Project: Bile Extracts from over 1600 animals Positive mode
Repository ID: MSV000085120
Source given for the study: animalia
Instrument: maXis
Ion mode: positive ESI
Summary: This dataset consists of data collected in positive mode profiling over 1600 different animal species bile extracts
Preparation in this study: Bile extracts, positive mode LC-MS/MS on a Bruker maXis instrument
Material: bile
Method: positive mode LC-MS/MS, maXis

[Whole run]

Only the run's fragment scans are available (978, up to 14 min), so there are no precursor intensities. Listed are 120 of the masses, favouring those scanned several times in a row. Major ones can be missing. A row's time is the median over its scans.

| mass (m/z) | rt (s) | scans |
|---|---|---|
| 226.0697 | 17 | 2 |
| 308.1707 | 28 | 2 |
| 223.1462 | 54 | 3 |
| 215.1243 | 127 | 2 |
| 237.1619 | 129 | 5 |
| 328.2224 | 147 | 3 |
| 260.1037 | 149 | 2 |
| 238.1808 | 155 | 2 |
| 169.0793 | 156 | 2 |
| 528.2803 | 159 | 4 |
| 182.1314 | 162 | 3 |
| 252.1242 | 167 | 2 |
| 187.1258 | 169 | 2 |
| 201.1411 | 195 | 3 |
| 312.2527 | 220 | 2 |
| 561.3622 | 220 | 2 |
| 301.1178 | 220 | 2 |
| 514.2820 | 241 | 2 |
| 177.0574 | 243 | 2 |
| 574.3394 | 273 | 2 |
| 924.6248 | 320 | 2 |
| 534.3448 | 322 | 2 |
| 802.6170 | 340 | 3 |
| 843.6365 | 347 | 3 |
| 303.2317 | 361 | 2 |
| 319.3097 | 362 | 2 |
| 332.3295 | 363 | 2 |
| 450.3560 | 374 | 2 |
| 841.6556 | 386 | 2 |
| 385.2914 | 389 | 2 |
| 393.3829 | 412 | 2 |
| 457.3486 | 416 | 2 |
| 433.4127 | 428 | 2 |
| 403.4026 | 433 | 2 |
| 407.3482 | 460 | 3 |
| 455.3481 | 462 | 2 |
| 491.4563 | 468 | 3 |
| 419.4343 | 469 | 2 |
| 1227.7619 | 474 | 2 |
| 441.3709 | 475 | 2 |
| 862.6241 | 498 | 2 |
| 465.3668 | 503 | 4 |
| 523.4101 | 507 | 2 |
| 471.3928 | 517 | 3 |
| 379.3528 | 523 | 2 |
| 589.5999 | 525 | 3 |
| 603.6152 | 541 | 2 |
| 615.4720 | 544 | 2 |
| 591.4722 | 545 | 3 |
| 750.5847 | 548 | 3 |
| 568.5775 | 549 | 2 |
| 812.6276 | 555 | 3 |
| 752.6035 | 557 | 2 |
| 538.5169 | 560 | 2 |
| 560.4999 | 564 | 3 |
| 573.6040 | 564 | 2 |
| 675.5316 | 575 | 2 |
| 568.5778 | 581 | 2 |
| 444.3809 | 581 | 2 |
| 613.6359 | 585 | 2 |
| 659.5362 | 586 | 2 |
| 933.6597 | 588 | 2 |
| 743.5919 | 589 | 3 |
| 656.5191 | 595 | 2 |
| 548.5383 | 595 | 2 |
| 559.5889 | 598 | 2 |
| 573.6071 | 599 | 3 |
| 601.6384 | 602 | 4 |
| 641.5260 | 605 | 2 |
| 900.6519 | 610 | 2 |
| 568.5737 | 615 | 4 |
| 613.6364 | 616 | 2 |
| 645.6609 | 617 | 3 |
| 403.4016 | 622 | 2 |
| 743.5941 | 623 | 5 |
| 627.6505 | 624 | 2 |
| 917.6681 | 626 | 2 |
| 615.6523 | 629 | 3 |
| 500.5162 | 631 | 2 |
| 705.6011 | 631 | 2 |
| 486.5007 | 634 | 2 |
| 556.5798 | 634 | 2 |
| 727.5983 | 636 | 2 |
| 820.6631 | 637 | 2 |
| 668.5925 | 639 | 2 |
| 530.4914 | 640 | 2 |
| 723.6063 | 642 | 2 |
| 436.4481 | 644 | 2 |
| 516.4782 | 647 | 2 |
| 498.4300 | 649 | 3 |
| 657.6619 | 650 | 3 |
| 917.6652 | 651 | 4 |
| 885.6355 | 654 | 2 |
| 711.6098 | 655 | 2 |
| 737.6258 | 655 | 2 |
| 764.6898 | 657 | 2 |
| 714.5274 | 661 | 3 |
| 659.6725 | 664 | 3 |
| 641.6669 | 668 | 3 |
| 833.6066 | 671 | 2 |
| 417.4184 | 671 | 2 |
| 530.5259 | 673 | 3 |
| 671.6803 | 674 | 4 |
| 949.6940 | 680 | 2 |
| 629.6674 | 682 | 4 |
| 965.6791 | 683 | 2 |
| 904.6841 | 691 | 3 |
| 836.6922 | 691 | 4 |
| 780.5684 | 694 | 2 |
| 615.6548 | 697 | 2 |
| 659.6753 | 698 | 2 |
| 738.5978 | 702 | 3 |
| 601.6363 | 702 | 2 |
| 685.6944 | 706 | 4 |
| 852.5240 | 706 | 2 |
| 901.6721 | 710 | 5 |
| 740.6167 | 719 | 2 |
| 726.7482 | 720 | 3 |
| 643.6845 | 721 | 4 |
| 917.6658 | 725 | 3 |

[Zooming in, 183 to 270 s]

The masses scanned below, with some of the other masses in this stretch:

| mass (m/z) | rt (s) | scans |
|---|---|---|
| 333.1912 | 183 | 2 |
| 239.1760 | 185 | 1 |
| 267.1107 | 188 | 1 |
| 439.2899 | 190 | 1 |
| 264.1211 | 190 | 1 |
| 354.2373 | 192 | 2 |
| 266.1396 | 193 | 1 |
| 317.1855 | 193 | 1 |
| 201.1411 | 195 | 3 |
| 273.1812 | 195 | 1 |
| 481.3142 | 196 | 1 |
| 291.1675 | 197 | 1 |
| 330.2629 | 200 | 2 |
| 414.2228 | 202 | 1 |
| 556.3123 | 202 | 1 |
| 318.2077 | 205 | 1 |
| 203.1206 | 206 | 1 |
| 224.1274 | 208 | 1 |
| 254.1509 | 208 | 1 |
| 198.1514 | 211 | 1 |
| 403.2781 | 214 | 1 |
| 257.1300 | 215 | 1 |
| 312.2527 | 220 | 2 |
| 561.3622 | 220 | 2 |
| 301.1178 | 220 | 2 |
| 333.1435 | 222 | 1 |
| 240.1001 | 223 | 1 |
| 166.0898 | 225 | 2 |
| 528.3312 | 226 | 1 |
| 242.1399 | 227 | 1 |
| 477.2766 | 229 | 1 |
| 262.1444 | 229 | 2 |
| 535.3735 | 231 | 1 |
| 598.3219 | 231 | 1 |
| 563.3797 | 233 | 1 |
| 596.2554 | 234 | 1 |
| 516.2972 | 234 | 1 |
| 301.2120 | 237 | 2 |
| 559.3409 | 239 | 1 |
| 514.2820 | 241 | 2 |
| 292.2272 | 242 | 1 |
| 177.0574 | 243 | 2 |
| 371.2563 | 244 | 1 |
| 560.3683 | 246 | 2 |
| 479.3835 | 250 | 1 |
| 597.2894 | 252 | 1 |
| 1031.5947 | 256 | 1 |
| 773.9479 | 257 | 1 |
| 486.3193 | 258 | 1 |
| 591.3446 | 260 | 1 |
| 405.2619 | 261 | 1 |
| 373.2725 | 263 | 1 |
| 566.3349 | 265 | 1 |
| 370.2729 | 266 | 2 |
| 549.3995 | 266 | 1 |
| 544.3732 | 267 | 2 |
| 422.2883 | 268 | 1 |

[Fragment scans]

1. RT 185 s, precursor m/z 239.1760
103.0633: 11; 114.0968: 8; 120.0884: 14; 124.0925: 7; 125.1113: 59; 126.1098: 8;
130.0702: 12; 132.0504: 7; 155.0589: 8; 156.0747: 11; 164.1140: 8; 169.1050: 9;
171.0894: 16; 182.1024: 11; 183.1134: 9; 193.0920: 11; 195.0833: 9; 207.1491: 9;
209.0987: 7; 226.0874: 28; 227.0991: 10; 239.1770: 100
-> Best ion formula, uncertain: C13H23N2O2+. This scan alone may not settle the call. Some main peaks are unassigned, so the spectrum may be mixed.

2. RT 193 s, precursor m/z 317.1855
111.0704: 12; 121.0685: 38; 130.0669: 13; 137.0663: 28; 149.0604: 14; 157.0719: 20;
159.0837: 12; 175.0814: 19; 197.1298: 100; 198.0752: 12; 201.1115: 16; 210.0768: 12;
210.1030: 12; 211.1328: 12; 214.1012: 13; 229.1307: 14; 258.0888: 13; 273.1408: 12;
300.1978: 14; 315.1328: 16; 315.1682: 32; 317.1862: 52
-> Best ion formula, uncertain: C18H25N2O3+.

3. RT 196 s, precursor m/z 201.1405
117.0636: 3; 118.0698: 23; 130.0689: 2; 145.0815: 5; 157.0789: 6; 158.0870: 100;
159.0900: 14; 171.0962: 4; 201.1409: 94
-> Ranked ion formulas (unconfirmed): C10H21N2S+, score 0.44.

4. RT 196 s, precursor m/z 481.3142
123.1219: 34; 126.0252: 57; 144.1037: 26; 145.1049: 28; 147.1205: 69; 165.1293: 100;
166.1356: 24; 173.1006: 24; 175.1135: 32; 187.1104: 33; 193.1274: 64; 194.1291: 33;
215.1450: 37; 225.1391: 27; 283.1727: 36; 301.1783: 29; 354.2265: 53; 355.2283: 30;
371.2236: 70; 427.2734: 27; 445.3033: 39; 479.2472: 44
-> Best ion formula, uncertain: C27H45O7+. This scan alone may not settle the call. Some main peaks are unassigned, so the spectrum may be mixed.

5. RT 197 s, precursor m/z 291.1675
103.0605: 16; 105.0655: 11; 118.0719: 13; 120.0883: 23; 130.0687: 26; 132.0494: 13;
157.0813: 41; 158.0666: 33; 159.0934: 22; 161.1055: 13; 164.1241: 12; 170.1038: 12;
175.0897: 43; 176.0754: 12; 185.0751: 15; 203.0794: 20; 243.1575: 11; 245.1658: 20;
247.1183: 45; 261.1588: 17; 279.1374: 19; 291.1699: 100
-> Losses from the precursor: CH2O to 261.1588. Low-mass fragments fit 105.0655 C3H9N2O2+.

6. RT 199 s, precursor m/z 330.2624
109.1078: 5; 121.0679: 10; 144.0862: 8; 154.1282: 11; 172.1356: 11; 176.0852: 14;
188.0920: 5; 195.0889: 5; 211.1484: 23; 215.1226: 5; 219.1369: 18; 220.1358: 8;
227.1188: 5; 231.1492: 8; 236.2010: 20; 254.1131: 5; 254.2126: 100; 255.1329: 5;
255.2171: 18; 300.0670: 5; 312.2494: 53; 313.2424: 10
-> Composition C18H36NO4+; not identified further.

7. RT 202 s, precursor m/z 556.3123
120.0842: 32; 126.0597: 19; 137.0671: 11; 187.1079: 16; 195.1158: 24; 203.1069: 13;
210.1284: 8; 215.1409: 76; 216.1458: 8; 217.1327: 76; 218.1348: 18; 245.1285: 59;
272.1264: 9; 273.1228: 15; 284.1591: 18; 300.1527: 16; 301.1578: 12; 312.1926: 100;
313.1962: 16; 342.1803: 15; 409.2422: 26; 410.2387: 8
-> Best ion formula, uncertain: C29H42N5O6+.
Peak assignments: 410.2387 C19H32N5O5+; 409.2422 C20H33N4O5+; 342.1803 C19H24N3O3+; 312.1926 C15H26N3O4+; 301.1578 C22H21O+; 300.1527 C22H20O+•; 284.1591 C13H22N3O4+; 273.1228 C15H17N2O3+; 245.1285 C14H17N2O2+; 217.1327 C13H17N2O+; 215.1409 C13H17N3+•; 210.1284 C15H16N+; 203.1069 C13H15O2+; 195.1158 C15H15+; 187.1079 C8H15N2O3+
Chance of each structure for C29H41N5O6 [M+H]+: CC(C)C(NC(=O)C1CCCN1C(=O)C1CCCN1C(=O)C1CCCN1C(=O)C(N)Cc1ccccc1)C(=O)O (in silico), p=11%; CC(C)C(NC(=O)C1CCCN1C(=O)C1CCCN1C(=O)C(N)Cc1ccccc1)C(=O)N1CCCC1C(=O)O (in silico), p=6%; O=C(CCCCCC1NC(=O)C2CCCN2C(=O)C(Cc2ccccc2)NC(=O)C2(CCCCC2)NC1=O)NO, p=3%; other, p=80%

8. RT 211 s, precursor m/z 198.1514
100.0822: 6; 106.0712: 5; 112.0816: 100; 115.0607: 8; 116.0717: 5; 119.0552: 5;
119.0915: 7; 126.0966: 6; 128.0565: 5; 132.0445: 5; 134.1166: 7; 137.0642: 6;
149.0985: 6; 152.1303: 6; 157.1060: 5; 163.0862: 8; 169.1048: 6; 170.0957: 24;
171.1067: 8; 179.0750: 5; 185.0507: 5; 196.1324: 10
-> Low-mass fragments fit 116.0717 C5H10NO2+.

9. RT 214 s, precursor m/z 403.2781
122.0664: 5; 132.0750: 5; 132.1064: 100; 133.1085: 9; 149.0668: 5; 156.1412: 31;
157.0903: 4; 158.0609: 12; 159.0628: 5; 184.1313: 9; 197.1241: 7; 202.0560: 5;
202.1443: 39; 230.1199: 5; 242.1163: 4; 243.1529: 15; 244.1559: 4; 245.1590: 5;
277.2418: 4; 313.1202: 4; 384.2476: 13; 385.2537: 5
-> Best ion formula, uncertain: C20H39N2O6+. Some main peaks are unassigned, so the spectrum may be mixed.

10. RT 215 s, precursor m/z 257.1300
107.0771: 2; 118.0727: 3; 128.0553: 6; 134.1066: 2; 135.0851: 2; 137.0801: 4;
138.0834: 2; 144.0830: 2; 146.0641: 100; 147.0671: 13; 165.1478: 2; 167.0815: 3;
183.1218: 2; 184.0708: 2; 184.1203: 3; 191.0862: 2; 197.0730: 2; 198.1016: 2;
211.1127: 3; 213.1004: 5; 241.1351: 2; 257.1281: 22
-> Ranked ion formulas (unconfirmed): C12H21N2O2S+, score 0.40.

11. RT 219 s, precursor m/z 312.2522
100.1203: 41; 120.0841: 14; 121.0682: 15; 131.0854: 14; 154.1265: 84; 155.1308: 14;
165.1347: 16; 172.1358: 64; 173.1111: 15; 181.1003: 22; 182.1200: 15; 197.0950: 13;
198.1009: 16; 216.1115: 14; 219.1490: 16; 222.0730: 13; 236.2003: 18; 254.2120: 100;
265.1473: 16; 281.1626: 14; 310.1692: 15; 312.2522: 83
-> Best ion formula, uncertain: C18H34NO3+. Some main peaks are unassigned, so the spectrum may be mixed.

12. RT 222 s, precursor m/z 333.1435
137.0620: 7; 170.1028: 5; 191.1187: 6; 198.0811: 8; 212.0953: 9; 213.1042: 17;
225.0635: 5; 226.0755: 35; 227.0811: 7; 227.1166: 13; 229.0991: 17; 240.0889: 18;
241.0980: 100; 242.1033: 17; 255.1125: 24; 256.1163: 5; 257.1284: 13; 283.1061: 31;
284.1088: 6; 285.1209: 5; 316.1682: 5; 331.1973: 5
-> Likely formula C17H20N2O5 ([M+H]+, ion C17H21N2O5+).
Peak assignments: 283.1061 C16H15N2O3+; 257.1284 C15H17N2O2+ (loss of C2H4O3); 255.1125 C15H15N2O2+ (loss of C2H6O3); 241.0980 C14H13N2O2+ (loss of C3H8O3); 240.0889 C14H12N2O2+•; 229.0991 C13H13N2O2+; 227.1166 C14H15N2O+; 226.0755 C13H10N2O2+•; 191.1187 C11H15N2O+

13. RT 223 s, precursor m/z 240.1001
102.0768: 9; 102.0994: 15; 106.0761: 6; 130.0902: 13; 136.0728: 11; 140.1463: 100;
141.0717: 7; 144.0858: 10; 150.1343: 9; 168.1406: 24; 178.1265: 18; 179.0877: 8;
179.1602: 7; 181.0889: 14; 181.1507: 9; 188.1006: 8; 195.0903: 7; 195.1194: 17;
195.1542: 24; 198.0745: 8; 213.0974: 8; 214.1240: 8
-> Best ion formula, uncertain: C13H15NNaO2+. This ion alone may not settle the call. Some main peaks are unassigned, so the spectrum may be mixed.

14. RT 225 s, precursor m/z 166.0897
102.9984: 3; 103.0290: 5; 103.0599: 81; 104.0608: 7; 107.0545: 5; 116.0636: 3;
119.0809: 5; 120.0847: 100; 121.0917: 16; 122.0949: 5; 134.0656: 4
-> Losses from the precursor: CH2O2 to 120.0847.

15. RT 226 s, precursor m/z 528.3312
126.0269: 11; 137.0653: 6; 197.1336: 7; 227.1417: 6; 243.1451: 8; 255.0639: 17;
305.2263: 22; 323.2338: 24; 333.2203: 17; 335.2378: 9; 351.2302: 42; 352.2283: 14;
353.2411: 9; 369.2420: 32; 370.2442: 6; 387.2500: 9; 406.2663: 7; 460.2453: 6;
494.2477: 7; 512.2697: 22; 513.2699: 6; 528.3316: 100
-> Best ion formula, uncertain: C31H46NO6+.
Peak assignments: 528.3316 precursor; 369.2420 C24H33O3+; 352.2283 C23H30NO2+; 351.2302 C24H31O2+; 335.2378 C24H31O+; 333.2203 C24H29O+; 305.2263 C23H29+; 255.0639 C15H11O4+; 227.1417 C16H19O+; 197.1336 C15H17+

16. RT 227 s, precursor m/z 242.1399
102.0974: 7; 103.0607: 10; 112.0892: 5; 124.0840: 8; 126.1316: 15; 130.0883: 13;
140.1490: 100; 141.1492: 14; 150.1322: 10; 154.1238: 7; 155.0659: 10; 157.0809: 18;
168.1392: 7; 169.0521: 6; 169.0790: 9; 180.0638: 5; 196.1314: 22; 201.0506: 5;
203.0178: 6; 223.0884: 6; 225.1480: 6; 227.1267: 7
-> Low-mass fragments fit 168.1392 C10H18NO+, 154.1238 C9H16NO+.

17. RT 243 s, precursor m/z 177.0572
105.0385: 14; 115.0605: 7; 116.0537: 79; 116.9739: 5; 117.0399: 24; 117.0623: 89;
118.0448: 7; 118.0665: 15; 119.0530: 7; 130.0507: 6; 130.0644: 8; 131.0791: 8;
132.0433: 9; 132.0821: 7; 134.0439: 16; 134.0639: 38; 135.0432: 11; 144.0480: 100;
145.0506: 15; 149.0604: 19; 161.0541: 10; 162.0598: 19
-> Not annotated.

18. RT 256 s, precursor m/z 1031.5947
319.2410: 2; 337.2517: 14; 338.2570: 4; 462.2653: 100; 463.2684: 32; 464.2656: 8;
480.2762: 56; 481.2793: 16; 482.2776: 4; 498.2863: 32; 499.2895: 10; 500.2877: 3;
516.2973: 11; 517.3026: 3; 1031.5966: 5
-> Composition C52H91N2O14S2+; not identified further.

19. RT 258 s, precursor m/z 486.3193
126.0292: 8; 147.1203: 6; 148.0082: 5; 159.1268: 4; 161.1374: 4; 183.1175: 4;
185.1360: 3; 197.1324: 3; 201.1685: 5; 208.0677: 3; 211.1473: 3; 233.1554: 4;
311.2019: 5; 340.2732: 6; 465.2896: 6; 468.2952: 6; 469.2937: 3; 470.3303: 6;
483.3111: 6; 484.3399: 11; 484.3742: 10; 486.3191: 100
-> Best ion formula, uncertain: C29H44NO5+.

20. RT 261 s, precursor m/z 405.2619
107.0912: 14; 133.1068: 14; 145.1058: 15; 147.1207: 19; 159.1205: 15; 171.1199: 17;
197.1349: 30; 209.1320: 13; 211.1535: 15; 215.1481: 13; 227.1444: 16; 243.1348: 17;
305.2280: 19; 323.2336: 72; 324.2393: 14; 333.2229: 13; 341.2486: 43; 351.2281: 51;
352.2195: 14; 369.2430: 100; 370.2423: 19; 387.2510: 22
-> Composition C24H37O5+; not identified further. This scan alone may not settle the call.

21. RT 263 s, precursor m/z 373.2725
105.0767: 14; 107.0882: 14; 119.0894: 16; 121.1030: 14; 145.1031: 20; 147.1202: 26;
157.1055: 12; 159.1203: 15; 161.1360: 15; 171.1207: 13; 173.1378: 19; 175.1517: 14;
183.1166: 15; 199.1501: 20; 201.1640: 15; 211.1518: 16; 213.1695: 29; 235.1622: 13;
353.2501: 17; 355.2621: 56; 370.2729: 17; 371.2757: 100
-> Composition C24H37O3+; not identified further. Some main peaks are unassigned, so the spectrum may be mixed.

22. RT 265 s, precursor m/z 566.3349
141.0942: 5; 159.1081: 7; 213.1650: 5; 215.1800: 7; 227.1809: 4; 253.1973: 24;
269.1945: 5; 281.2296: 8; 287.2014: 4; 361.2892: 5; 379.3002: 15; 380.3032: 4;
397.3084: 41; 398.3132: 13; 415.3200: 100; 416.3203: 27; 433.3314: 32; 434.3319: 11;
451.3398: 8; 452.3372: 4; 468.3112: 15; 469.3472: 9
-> Best ion formula, uncertain: C27H52NO9S+. This ion alone may not settle the call.

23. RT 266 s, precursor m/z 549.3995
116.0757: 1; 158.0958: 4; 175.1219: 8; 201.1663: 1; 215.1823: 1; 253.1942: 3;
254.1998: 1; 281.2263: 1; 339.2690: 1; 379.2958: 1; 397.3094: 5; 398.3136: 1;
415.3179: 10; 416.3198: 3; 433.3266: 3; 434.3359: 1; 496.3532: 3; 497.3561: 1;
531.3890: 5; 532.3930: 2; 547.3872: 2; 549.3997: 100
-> Likely Arg-UDCA, CC(CCC(=O)NC(CCCNC(=N)N)C(=O)O)C1CCC2C3C(O)CC4CC(O)CCC4(C)C3CCC12C or a close isomer (C30H52N4O5, [M+H]+). Class: Steroids and steroid derivatives.
Peak assignments: 549.3997 precursor; 531.3890 C30H51N4O4+ (loss of H2O); 496.3532 C30H46N3O3+ (loss of 2 H2O + NH3); 434.3359 C25H44N3O3+; 379.2958 C22H39N2O3+; 339.2690 C24H35O+; 281.2263 C21H29+; 253.1942 C19H25+; 175.1219 C11H15N2+; 158.0958 C11H12N+
Chance of each structure for C30H52N4O5 [M+H]+: Arg-UDCA, CC(CCC(=O)NC(CCCNC(=N)N)C(=O)O)C1CCC2C3C(O)CC4CC(O)CCC4(C)C3CCC12C, p=44%; Arg-DCA, CC(CCC(=O)NC(CCCNC(=N)N)C(=O)O)C1CCC2C3CCC4CC(O)CCC4(C)C3CC(O)C12C, p=6%; other, p=50%

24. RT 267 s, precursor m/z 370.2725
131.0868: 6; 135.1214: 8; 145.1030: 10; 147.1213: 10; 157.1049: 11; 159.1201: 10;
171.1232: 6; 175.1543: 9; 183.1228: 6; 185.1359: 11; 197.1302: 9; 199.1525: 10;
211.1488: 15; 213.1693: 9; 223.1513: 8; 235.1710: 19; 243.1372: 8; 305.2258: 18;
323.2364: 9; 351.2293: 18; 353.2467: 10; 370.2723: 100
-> Best ion formula, uncertain: C24H36NO2+.

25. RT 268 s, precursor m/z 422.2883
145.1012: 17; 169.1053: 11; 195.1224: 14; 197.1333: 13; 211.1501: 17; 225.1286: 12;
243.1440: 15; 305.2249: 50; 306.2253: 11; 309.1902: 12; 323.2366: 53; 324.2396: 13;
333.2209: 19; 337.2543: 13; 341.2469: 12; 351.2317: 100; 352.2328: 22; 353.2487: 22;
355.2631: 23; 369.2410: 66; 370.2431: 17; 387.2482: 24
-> Tentatively 3a-7,12-diketo-cholanic-acid, CC(CCC(=O)O)C1CCC2C3C(=O)CC4CC(O)CCC4(C)C3CC(=O)C12C or a related isomer (C24H36O5, [M+NH4]+).
Peak assignments: 369.2410 C24H33O3+ (loss of 2 H2O + NH3); 351.2317 C24H31O2+; 341.2469 C23H33O2+; 333.2209 C24H29O+; 323.2366 C23H31O+; 305.2249 C23H29+; 225.1286 C16H17O+; 197.1333 C15H17+; 195.1224 C8H19O5+; 145.1012 C11H13+
Chance of each structure for C24H36O5 [M+NH4]+: 3a-7,12-diketo-cholanic-acid, CC(CCC(=O)O)C1CCC2C3C(=O)CC4CC(O)CCC4(C)C3CC(=O)C12C, p=32%; 3alpha-Hydroxy-1,7-dioxo-5beta-cholan-24-oic Acid, CC(CCC(=O)O)C1CCC2C3C(=O)CC4CC(O)CC(=O)C4(C)C3CCC12C, p=5%; CC(CCC(=O)O)C1CCC2C3CC(=O)C4CC(=O)CCC4(C)C3CC(O)C12C, p=3%; other, p=60%

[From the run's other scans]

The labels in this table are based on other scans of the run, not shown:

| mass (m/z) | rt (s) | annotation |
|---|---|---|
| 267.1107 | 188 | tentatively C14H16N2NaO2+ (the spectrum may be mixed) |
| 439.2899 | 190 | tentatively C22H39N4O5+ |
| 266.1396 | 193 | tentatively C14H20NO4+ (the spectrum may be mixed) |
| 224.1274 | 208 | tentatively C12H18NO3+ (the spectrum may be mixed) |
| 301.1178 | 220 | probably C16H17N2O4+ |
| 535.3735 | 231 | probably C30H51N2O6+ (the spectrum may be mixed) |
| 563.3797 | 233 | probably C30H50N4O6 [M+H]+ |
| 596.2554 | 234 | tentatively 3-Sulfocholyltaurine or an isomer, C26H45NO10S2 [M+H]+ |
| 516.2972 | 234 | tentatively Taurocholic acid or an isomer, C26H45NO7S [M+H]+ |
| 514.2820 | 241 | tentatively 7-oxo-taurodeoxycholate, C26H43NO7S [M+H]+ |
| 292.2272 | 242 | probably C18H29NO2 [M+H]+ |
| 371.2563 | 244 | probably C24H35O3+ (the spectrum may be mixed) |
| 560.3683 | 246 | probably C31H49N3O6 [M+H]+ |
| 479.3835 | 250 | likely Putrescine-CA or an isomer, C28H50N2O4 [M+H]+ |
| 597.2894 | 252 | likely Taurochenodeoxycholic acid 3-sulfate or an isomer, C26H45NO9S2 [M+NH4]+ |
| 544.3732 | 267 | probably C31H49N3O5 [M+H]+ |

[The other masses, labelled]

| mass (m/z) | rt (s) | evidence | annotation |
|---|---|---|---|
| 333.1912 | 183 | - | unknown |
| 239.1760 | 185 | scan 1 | tentatively C13H23N2O2+ (the spectrum may be mixed) |
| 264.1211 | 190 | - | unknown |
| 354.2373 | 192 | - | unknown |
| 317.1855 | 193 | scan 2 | tentatively C18H25N2O3+ |
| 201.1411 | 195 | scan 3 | unknown |
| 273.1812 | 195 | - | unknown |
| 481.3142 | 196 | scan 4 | tentatively C27H45O7+ (the spectrum may be mixed) |
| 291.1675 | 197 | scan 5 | unknown |
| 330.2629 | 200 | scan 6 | probably C18H36NO4+ |
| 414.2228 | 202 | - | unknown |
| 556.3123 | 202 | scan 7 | tentatively C29H42N5O6+ |
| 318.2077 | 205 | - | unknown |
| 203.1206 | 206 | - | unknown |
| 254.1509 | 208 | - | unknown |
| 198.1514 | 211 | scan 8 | unknown |
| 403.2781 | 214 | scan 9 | tentatively C20H39N2O6+ (the spectrum may be mixed) |
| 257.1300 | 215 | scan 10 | unknown |
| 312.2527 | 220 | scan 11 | tentatively C18H34NO3+ (the spectrum may be mixed) |
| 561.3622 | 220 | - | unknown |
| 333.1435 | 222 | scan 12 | probably C17H20N2O5 [M+H]+ |
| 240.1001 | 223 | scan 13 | tentatively C13H15NNaO2+ (the spectrum may be mixed) |
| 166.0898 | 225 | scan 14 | unknown |
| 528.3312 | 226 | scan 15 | tentatively C31H46NO6+ |
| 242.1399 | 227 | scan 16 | unknown |
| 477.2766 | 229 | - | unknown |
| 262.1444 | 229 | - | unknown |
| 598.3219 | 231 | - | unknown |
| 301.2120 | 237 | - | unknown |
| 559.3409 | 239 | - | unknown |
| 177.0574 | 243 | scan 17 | unknown |
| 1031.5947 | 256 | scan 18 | C52H91N2O14S2+ |
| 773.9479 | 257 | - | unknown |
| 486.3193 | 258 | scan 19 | tentatively C29H44NO5+ |
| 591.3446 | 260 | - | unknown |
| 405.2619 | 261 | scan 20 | probably C24H37O5+ |
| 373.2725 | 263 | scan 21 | probably C24H37O3+ (the spectrum may be mixed) |
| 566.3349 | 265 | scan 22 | tentatively C27H52NO9S+ |
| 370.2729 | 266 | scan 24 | tentatively C24H36NO2+ |
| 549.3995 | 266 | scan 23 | likely Arg-UDCA or an isomer, C30H52N4O5 [M+H]+ |
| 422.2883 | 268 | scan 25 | tentatively 3a-7,12-diketo-cholanic-acid or an isomer, C24H36O5 [M+NH4]+ |